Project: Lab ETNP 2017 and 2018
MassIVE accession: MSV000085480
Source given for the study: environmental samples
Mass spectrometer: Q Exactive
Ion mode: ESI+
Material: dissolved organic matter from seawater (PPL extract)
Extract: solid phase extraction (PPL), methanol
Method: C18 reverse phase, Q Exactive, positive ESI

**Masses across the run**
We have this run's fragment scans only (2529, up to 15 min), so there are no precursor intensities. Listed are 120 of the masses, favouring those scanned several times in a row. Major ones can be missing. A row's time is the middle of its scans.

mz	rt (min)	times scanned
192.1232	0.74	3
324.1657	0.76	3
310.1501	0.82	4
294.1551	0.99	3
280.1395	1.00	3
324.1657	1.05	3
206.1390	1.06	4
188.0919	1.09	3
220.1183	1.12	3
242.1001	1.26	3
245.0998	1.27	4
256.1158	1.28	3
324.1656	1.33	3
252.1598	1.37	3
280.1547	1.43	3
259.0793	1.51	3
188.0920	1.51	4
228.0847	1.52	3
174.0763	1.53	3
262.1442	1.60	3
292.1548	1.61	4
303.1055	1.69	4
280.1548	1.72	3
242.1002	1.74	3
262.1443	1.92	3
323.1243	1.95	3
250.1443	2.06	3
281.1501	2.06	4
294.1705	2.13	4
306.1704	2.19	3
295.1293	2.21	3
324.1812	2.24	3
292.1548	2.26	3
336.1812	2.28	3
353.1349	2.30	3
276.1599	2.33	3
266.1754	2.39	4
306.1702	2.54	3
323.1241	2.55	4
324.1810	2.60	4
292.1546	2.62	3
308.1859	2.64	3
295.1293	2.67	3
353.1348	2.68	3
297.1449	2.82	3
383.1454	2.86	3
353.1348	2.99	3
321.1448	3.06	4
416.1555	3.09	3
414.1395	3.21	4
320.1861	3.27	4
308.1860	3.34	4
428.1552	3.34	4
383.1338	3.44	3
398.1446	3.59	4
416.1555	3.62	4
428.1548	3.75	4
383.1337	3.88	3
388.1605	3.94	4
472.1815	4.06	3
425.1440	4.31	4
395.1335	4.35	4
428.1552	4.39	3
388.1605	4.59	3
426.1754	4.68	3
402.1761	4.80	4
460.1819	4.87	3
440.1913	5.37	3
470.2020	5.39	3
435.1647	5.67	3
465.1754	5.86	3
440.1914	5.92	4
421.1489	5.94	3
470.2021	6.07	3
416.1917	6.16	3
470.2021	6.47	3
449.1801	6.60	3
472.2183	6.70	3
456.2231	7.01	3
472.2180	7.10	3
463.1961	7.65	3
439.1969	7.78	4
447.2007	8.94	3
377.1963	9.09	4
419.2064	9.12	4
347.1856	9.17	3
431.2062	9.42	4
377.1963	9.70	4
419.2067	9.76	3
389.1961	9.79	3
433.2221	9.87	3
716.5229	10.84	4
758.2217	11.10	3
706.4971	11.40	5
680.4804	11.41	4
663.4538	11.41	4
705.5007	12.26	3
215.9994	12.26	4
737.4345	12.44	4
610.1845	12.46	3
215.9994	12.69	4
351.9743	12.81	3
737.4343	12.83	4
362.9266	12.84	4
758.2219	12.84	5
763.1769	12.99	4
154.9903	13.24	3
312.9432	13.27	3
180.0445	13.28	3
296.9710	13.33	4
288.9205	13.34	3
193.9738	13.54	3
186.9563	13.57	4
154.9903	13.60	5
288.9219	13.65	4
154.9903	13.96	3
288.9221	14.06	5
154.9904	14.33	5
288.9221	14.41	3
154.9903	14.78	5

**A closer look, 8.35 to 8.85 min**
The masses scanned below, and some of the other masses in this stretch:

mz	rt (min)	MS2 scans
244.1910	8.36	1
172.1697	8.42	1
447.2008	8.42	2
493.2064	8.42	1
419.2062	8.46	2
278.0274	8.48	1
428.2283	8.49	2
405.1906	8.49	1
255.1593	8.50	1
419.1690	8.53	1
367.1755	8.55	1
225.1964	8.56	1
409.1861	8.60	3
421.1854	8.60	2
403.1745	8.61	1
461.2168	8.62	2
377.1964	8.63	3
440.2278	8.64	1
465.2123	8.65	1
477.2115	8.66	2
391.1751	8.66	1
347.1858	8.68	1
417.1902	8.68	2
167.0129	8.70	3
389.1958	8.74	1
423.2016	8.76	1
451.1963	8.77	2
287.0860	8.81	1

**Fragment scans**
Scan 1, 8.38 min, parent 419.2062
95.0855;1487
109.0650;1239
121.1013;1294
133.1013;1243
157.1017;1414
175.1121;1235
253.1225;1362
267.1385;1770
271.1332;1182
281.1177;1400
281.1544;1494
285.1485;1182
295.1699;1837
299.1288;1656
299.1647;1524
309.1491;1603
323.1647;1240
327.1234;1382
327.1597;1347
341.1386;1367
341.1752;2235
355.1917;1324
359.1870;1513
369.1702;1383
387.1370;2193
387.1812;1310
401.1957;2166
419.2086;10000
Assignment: Tentative composition C23H31O7+.
Assigned peaks: 95.0855: C7H11+; 109.0650: C7H9O+; 121.1013: C9H13+; 133.1013: C10H13+; 157.1017: C12H13+; 175.1121: C12H15O+; 253.1225: C17H17O2+; 267.1385: C18H19O2+; 271.1332: C17H19O3+; 281.1544: C19H21O2+; 285.1485: C18H21O3+; 295.1699: C20H23O2+; 299.1288: C18H19O4+; 299.1647: C19H23O3+; 309.1491: C20H21O3+; 323.1647: C21H23O3+; 327.1597: C20H23O4+ (C3H8O3 lost); 341.1386: C20H21O5+; 341.1752: C21H25O4+ (C2H6O3 lost); 355.1917: C22H27O4+ (CH2O2 + H2O lost); 359.1870: C21H27O5+ (C2H4O2 lost); 369.1702: C22H25O5+; 387.1812: C22H27O6+ (CH4O lost); 401.1957: C23H29O6+ (H2O lost); 419.2086: precursor

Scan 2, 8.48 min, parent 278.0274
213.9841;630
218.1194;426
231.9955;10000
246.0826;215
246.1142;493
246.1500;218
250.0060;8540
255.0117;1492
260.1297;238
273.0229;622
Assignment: Likely metal adduct ion.

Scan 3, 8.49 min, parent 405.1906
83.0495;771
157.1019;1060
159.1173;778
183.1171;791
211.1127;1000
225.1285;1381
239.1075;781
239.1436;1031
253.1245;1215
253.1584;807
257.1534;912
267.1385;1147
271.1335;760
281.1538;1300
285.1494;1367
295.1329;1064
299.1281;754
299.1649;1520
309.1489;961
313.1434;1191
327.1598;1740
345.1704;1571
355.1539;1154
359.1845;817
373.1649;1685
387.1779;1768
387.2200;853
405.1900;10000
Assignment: Likely formula C22H28O7 ([M+H]+, ion C22H29O7+).
Assigned peaks: 83.0495: C5H7O+; 157.1019: C12H13+; 159.1173: C12H15+; 183.1171: C14H15+; 211.1127: C15H15O+; 225.1285: C16H17O+; 239.1075: C16H15O2+; 239.1436: C17H19O+; 253.1584: C18H21O+; 257.1534: C17H21O2+; 267.1385: C18H19O2+; 271.1335: C17H19O3+; 281.1538: C19H21O2+; 285.1494: C18H21O3+; 295.1329: C19H19O3+; 299.1281: C18H19O4+; 299.1649: C19H23O3+; 309.1489: C20H21O3+; 313.1434: C19H21O4+ (C3H8O3 lost); 327.1598: C20H23O4+ (C2H6O3 lost); 345.1704: C20H25O5+ (C2H4O2 lost); 355.1539: C21H23O5+; 373.1649: C21H25O6+ (CH4O lost); 405.1900: precursor

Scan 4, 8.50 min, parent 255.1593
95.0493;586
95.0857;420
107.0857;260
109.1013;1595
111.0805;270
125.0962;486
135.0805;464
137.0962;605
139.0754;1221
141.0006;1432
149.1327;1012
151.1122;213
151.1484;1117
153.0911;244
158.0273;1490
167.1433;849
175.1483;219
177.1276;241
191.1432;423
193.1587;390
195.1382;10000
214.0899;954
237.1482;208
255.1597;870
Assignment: Likely formula C14H22O4 ([M+H]+, ion C14H23O4+).
Assigned peaks: 95.0493: C6H7O+; 95.0857: C7H11+; 109.1013: C8H13+; 125.0962: C8H13O+; 135.0805: C9H11O+; 137.0962: C9H13O+; 139.0754: C8H11O2+; 149.1327: C11H17+; 151.1484: C11H19+; 167.1433: C11H19O+ (C3H4O3 lost); 191.1432: C13H19O+ (CH2O2 + H2O lost); 195.1382: C12H19O2+ (C2H4O2 lost); 255.1597: precursor

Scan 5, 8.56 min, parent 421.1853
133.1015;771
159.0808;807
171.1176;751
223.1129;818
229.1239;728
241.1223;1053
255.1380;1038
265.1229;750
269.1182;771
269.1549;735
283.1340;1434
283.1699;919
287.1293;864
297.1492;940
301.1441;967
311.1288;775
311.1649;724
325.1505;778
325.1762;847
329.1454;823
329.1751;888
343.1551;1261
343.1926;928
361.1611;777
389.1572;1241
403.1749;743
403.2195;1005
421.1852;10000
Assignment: Likely formula C22H28O8 ([M+H]+, ion C22H29O8+).
Assigned peaks: 133.1015: C10H13+; 159.0808: C11H11O+; 171.1176: C13H15+; 223.1129: C16H15O+; 241.1223: C16H17O2+; 255.1380: C17H19O2+; 269.1182: C17H17O3+; 269.1549: C18H21O2+; 283.1340: C18H19O3+; 283.1699: C19H23O2+; 297.1492: C19H21O3+; 301.1441: C18H21O4+; 311.1288: C19H19O4+; 311.1649: C20H23O3+; 329.1751: C20H25O4+ (C2H4O4 lost); 343.1551: C20H23O5+ (C2H6O3 lost); 403.1749: C22H27O7+ (H2O lost); 421.1852: precursor

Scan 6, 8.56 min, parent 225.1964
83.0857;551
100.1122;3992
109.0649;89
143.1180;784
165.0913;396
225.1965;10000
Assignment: [M+H]+ of C13H24N2O, probably Dicyclohexylurea, O=C(NC1CCCCC1)NC1CCCCC1.
Structure candidates for C13H24N2O [M+H]+, most likely first: Dicyclohexylurea, O=C(NC1CCCCC1)NC1CCCCC1: 70%; none of these: 30%
Assigned peaks: 83.0857: C6H11+ (*C1CCCCC1); 100.1122: C6H14N+ (*NC1CCCCC1); 143.1180: C7H15N2O+ (*NC(=O)NC1CCCCC1); 225.1965: precursor

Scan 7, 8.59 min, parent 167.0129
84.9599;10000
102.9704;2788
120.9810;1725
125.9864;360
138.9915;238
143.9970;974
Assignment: Likely inorganic or metal-containing ion.

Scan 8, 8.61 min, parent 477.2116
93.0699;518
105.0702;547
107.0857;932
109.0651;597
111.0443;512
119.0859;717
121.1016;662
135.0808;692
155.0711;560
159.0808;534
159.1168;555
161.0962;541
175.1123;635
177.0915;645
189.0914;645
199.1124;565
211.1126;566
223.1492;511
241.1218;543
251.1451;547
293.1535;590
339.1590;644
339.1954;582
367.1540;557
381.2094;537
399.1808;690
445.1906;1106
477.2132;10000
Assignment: Tentative composition C25H33O9+. This scan alone may not settle the call.
Assigned peaks: 93.0699: C7H9+; 105.0702: C8H9+; 107.0857: C8H11+; 109.0651: C7H9O+; 111.0443: C6H7O2+; 119.0859: C9H11+; 121.1016: C9H13+; 135.0808: C9H11O+; 155.0711: C8H11O3+; 159.0808: C11H11O+; 159.1168: C12H15+; 161.0962: C11H13O+; 175.1123: C12H15O+; 177.0915: C11H13O2+; 189.0914: C12H13O2+; 199.1124: C14H15O+; 211.1126: C15H15O+; 223.1492: C17H19+; 241.1218: C16H17O2+; 293.1535: C20H21O2+; 339.1590: C21H23O4+; 339.1954: C22H27O3+; 367.1540: C22H23O5+; 399.1808: C23H27O6+ (C2H6O3 lost); 477.2132: precursor

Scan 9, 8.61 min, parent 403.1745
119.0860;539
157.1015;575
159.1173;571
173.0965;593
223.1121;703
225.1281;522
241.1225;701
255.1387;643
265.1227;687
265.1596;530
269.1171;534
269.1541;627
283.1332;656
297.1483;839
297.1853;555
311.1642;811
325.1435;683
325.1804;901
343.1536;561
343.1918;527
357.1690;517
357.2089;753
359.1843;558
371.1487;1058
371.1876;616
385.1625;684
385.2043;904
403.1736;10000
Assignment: Tentative composition C22H27O7+. This scan alone may not settle the call.
Assigned peaks: 119.0860: C9H11+; 157.1015: C12H13+; 159.1173: C12H15+; 173.0965: C12H13O+; 223.1121: C16H15O+; 225.1281: C16H17O+; 241.1225: C16H17O2+; 255.1387: C17H19O2+; 265.1227: C18H17O2+; 265.1596: C19H21O+; 269.1171: C17H17O3+; 269.1541: C18H21O2+; 283.1332: C18H19O3+; 297.1483: C19H21O3+; 297.1853: C20H25O2+; 311.1642: C20H23O3+ (C2H4O4 lost); 325.1435: C20H21O4+ (C2H6O3 lost); 325.1804: C21H25O3+ (CH2O4 lost); 343.1536: C20H23O5+ (C2H4O2 lost); 357.1690: C21H25O5+ (CH2O2 lost); 371.1487: C21H23O6+ (CH4O lost); 403.1736: precursor

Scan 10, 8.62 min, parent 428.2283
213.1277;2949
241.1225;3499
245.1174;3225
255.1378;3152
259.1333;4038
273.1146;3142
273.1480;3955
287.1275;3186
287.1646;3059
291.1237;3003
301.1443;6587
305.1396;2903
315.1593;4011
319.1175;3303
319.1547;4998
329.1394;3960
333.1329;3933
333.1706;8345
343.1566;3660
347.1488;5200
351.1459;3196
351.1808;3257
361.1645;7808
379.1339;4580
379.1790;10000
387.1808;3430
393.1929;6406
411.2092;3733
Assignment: Likely formula C21H30O8 ([M+NH4]+, ion C21H34NO8+).
Assigned peaks: 213.1277: C15H17O+; 287.1646: C18H23O3+; 301.1443: C18H21O4+; 315.1593: C19H23O4+; 319.1547: C18H23O5+; 329.1394: C19H21O5+; 333.1329: C18H21O6+; 333.1706: C19H25O5+; 347.1488: C19H23O6+; 351.1808: C19H27O6+ (C2H7NO2 lost); 361.1645: C20H25O6+

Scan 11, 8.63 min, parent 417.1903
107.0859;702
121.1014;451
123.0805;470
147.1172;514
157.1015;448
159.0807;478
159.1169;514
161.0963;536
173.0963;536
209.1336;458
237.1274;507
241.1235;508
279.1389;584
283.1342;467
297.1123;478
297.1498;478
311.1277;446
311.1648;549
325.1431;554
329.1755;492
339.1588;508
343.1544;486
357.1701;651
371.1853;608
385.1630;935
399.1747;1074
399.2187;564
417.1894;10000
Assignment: Tentative composition C23H29O7+. This scan alone may not settle the call.
Structure candidates for C23H28O7 [M+H]+, most likely first: COC(=O)C1=CCC23CCC(C(C)(C=CC=C(C)C(=O)O)OC2=O)C3(C(C)=O)CC1: 12%; COC(=O)C1CCC2=C(CCC(C)C23CC(c2ccoc2)OC3=O)C1(C)C(=O)OC: 3%; none of these: 85%
Assigned peaks: 107.0859: C8H11+; 121.1014: C9H13+; 123.0805: C8H11O+; 147.1172: C11H15+; 157.1015: C12H13+; 159.0807: C11H11O+; 159.1169: C12H15+; 161.0963: C11H13O+; 173.0963: C12H13O+; 209.1336: C16H17+; 237.1274: C17H17O+; 241.1235: C16H17O2+; 279.1389: C19H19O2+; 283.1342: C18H19O3+; 297.1123: C18H17O4+; 297.1498: C19H21O3+; 311.1277: C19H19O4+; 311.1648: C20H23O3+; 325.1431: C20H21O4+ (C3H8O3 lost); 329.1755: C20H25O4+ (C3H4O3 lost); 339.1588: C21H23O4+ (C2H6O3 lost); 343.1544: C20H23O5+ (C3H6O2 lost); 357.1701: C21H25O5+ (C2H4O2 lost); 371.1853: C22H27O5+ (CH2O2 lost); 417.1894: precursor

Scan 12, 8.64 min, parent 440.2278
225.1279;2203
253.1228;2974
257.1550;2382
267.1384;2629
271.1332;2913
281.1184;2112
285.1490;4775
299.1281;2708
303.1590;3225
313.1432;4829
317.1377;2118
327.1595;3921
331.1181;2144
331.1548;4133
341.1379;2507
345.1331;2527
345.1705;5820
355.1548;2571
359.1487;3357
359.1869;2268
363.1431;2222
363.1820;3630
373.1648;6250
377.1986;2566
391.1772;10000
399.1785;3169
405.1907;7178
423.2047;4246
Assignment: Likely formula C22H30O8 ([M+NH4]+, ion C22H34NO8+).
Assigned peaks: 225.1279: C16H17O+; 257.1550: C17H21O2+; 303.1590: C18H23O4+; 313.1432: C19H21O4+; 327.1595: C20H23O4+; 331.1548: C19H23O5+; 341.1379: C20H21O5+; 345.1331: C19H21O6+; 345.1705: C20H25O5+; 355.1548: C21H23O5+; 359.1487: C20H23O6+; 359.1869: C21H27O5+; 373.1648: C21H25O6+; 405.1907: C22H29O7+ (H2O + NH3 lost)

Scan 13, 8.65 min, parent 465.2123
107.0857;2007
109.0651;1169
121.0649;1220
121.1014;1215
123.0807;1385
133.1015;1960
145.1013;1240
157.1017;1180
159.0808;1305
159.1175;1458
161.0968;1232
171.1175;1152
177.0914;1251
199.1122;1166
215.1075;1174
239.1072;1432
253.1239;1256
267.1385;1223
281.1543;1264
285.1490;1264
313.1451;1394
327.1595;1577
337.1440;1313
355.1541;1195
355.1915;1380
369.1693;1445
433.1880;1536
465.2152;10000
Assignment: Tentative composition C24H33O9+.
Structure candidates for C24H32O9 [M+H]+, most likely first: Renillafoulin A, CC(=O)OC1CCC(C)=CC2OC(=O)C(C)C2(O)C(OC(C)=O)C2C(C)(O)C(=O)C=CC12C: 10%; CC(=O)OC1CCC(C)=CC2OC(=O)C3(C)OC23C(O)C2C3(C)OC3CC(OC(C)=O)C12C: 8%; CC(=O)OCC12C(OC(C)=O)CC(C)C3(CC(c4ccoc4)OC3=O)C1CCCC2(O)CO: 4%; none of these: 78%
Assigned peaks: 107.0857: C8H11+; 109.0651: C7H9O+; 121.0649: C8H9O+; 121.1014: C9H13+; 123.0807: C8H11O+; 133.1015: C10H13+; 145.1013: C11H13+; 157.1017: C12H13+; 159.0808: C11H11O+; 159.1175: C12H15+; 161.0968: C11H13O+; 171.1175: C13H15+; 177.0914: C11H13O2+; 199.1122: C14H15O+; 215.1075: C14H15O2+; 239.1072: C16H15O2+; 267.1385: C18H19O2+; 281.1543: C19H21O2+; 285.1490: C18H21O3+; 327.1595: C20H23O4+; 337.1440: C21H21O4+; 355.1541: C21H23O5+; 355.1915: C22H27O4+; 369.1693: C22H25O5+; 465.2152: precursor

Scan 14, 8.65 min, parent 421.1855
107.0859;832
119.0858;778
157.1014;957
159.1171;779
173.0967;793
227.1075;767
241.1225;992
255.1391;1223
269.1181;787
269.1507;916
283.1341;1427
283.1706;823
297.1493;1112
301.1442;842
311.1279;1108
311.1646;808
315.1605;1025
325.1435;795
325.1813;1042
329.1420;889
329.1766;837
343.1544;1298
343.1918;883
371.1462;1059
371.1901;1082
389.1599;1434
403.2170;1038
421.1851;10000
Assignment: Likely formula C22H28O8 ([M+H]+, ion C22H29O8+).
Assigned peaks: 107.0859: C8H11+; 119.0858: C9H11+; 157.1014: C12H13+; 159.1171: C12H15+; 173.0967: C12H13O+; 227.1075: C15H15O2+; 241.1225: C16H17O2+; 255.1391: C17H19O2+; 269.1181: C17H17O3+; 283.1341: C18H19O3+; 283.1706: C19H23O2+; 297.1493: C19H21O3+; 301.1442: C18H21O4+; 311.1279: C19H19O4+; 311.1646: C20H23O3+; 315.1605: C19H23O4+; 325.1435: C20H21O4+; 325.1813: C21H25O3+ (CH4O5 lost); 343.1544: C20H23O5+ (C2H6O3 lost); 343.1918: C21H27O4+ (CH2O4 lost); 389.1599: C21H25O7+ (CH4O lost); 421.1851: precursor

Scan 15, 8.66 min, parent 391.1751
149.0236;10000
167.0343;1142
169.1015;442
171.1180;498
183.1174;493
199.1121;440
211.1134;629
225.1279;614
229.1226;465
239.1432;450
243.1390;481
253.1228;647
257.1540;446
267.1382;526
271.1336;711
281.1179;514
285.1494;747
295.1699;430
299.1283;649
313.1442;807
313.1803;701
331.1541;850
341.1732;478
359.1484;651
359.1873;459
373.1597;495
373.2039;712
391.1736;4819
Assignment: Likely formula C21H26O7 ([M+H]+, ion C21H27O7+).
Assigned peaks: 149.0236: C8H5O3+; 167.0343: C8H7O4+; 169.1015: C13H13+; 171.1180: C13H15+; 183.1174: C14H15+; 199.1121: C14H15O+; 225.1279: C16H17O+; 229.1226: C15H17O2+; 239.1432: C17H19O+; 243.1390: C16H19O2+; 253.1228: C17H17O2+; 257.1540: C17H21O2+; 267.1382: C18H19O2+; 271.1336: C17H19O3+; 281.1179: C18H17O3+; 285.1494: C18H21O3+; 295.1699: C20H23O2+ (CH4O5 lost); 299.1283: C18H19O4+ (C3H8O3 lost); 313.1442: C19H21O4+ (C2H6O3 lost); 313.1803: C20H25O3+ (CH2O4 lost); 331.1541: C19H23O5+ (C2H4O2 lost); 359.1484: C20H23O6+ (CH4O lost); 391.1736: precursor

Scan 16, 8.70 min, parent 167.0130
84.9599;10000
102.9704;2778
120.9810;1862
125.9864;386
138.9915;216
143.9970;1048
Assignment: Likely inorganic or metal-containing ion.

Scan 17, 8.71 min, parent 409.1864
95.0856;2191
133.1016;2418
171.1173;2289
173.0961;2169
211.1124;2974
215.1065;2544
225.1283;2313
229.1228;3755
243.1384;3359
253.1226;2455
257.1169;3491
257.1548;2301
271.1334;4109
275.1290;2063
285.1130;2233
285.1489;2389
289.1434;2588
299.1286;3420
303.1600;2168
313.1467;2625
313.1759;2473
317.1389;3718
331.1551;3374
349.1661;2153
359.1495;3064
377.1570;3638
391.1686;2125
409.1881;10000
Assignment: Likely formula C21H28O8 ([M+H]+, ion C21H29O8+).
Assigned peaks: 95.0856: C7H11+; 133.1016: C10H13+; 171.1173: C13H15+; 173.0961: C12H13O+; 211.1124: C15H15O+; 215.1065: C14H15O2+; 225.1283: C16H17O+; 229.1228: C15H17O2+; 243.1384: C16H19O2+; 257.1169: C16H17O3+; 257.1548: C17H21O2+; 271.1334: C17H19O3+; 275.1290: C16H19O4+; 285.1489: C18H21O3+; 289.1434: C17H21O4+; 299.1286: C18H19O4+; 303.1600: C18H23O4+; 317.1389: C18H21O5+ (C3H8O3 lost); 331.1551: C19H23O5+ (C2H6O3 lost); 349.1661: C19H25O6+ (C2H4O2 lost); 359.1495: C20H23O6+; 409.1881: precursor

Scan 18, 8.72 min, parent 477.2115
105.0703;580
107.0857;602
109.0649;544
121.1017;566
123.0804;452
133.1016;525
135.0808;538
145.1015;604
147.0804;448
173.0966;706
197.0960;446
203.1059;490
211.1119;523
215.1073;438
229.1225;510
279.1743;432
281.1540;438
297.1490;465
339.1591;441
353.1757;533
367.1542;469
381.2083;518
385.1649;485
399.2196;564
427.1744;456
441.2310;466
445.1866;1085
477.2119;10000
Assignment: Tentative composition C25H33O9+.
Assigned peaks: 105.0703: C8H9+; 107.0857: C8H11+; 109.0649: C7H9O+; 121.1017: C9H13+; 123.0804: C8H11O+; 133.1016: C10H13+; 135.0808: C9H11O+; 145.1015: C11H13+; 147.0804: C10H11O+; 173.0966: C12H13O+; 197.0960: C14H13O+; 211.1119: C15H15O+; 215.1073: C14H15O2+; 229.1225: C15H17O2+; 279.1743: C20H23O+; 281.1540: C19H21O2+; 297.1490: C19H21O3+; 339.1591: C21H23O4+; 353.1757: C22H25O4+; 367.1542: C22H23O5+; 385.1649: C22H25O6+ (C3H8O3 lost); 427.1744: C24H27O7+; 445.1866: C24H29O8+ (CH4O lost); 477.2119: precursor

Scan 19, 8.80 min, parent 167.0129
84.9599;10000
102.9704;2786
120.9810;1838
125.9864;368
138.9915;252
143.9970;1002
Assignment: Likely inorganic or metal-containing ion.

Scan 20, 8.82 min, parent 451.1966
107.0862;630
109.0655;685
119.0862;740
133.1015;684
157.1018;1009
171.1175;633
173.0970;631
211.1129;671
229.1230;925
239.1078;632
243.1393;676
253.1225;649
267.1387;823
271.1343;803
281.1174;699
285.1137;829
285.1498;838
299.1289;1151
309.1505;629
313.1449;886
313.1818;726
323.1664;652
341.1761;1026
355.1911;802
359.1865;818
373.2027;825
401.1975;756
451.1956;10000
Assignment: Tentative composition C23H31O9+.
Assigned peaks: 107.0862: C8H11+; 109.0655: C7H9O+; 119.0862: C9H11+; 133.1015: C10H13+; 157.1018: C12H13+; 171.1175: C13H15+; 173.0970: C12H13O+; 211.1129: C15H15O+; 229.1230: C15H17O2+; 239.1078: C16H15O2+; 253.1225: C17H17O2+; 267.1387: C18H19O2+; 271.1343: C17H19O3+; 285.1498: C18H21O3+; 299.1289: C18H19O4+; 313.1449: C19H21O4+; 341.1761: C21H25O4+; 355.1911: C22H27O4+ (CH4O5 lost); 359.1865: C21H27O5+ (C2H4O4 lost); 373.2027: C22H29O5+ (CH2O4 lost); 451.1956: precursor

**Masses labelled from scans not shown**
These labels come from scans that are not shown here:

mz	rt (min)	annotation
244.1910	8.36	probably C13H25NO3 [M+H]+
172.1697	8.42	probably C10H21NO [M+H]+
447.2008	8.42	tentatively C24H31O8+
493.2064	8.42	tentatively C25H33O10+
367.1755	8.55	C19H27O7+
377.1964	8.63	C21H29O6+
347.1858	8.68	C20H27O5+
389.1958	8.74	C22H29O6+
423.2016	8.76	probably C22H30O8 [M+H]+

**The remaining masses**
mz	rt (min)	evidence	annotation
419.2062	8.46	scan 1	tentatively C23H31O7+
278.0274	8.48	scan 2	probably a metal adduct ion
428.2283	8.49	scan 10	probably C21H30O8 [M+NH4]+
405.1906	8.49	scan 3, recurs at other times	probably C22H28O7 [M+H]+ (perhaps background, or a peak's tail)
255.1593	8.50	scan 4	probably C14H22O4 [M+H]+
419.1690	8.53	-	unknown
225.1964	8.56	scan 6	likely Dicyclohexylurea, C13H24N2O [M+H]+, usually a lab contaminant
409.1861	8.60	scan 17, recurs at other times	probably C21H28O8 [M+H]+ (perhaps background, or a peak's tail)
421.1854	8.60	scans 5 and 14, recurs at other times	probably C22H28O8 [M+H]+ (perhaps background, or a peak's tail)
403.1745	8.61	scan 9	tentatively C22H27O7+
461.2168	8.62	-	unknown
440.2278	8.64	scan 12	probably C22H30O8 [M+NH4]+
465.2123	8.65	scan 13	tentatively C24H33O9+
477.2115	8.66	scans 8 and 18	tentatively C25H33O9+
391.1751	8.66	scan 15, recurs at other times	probably C21H26O7 [M+H]+ (perhaps background, or a peak's tail)
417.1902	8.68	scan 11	tentatively C23H29O7+
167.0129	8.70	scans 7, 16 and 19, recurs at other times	probably an inorganic or metal-containing ion (perhaps background, or a peak's tail)
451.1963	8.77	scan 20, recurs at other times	tentatively C23H31O9+ (perhaps background, or a peak's tail)
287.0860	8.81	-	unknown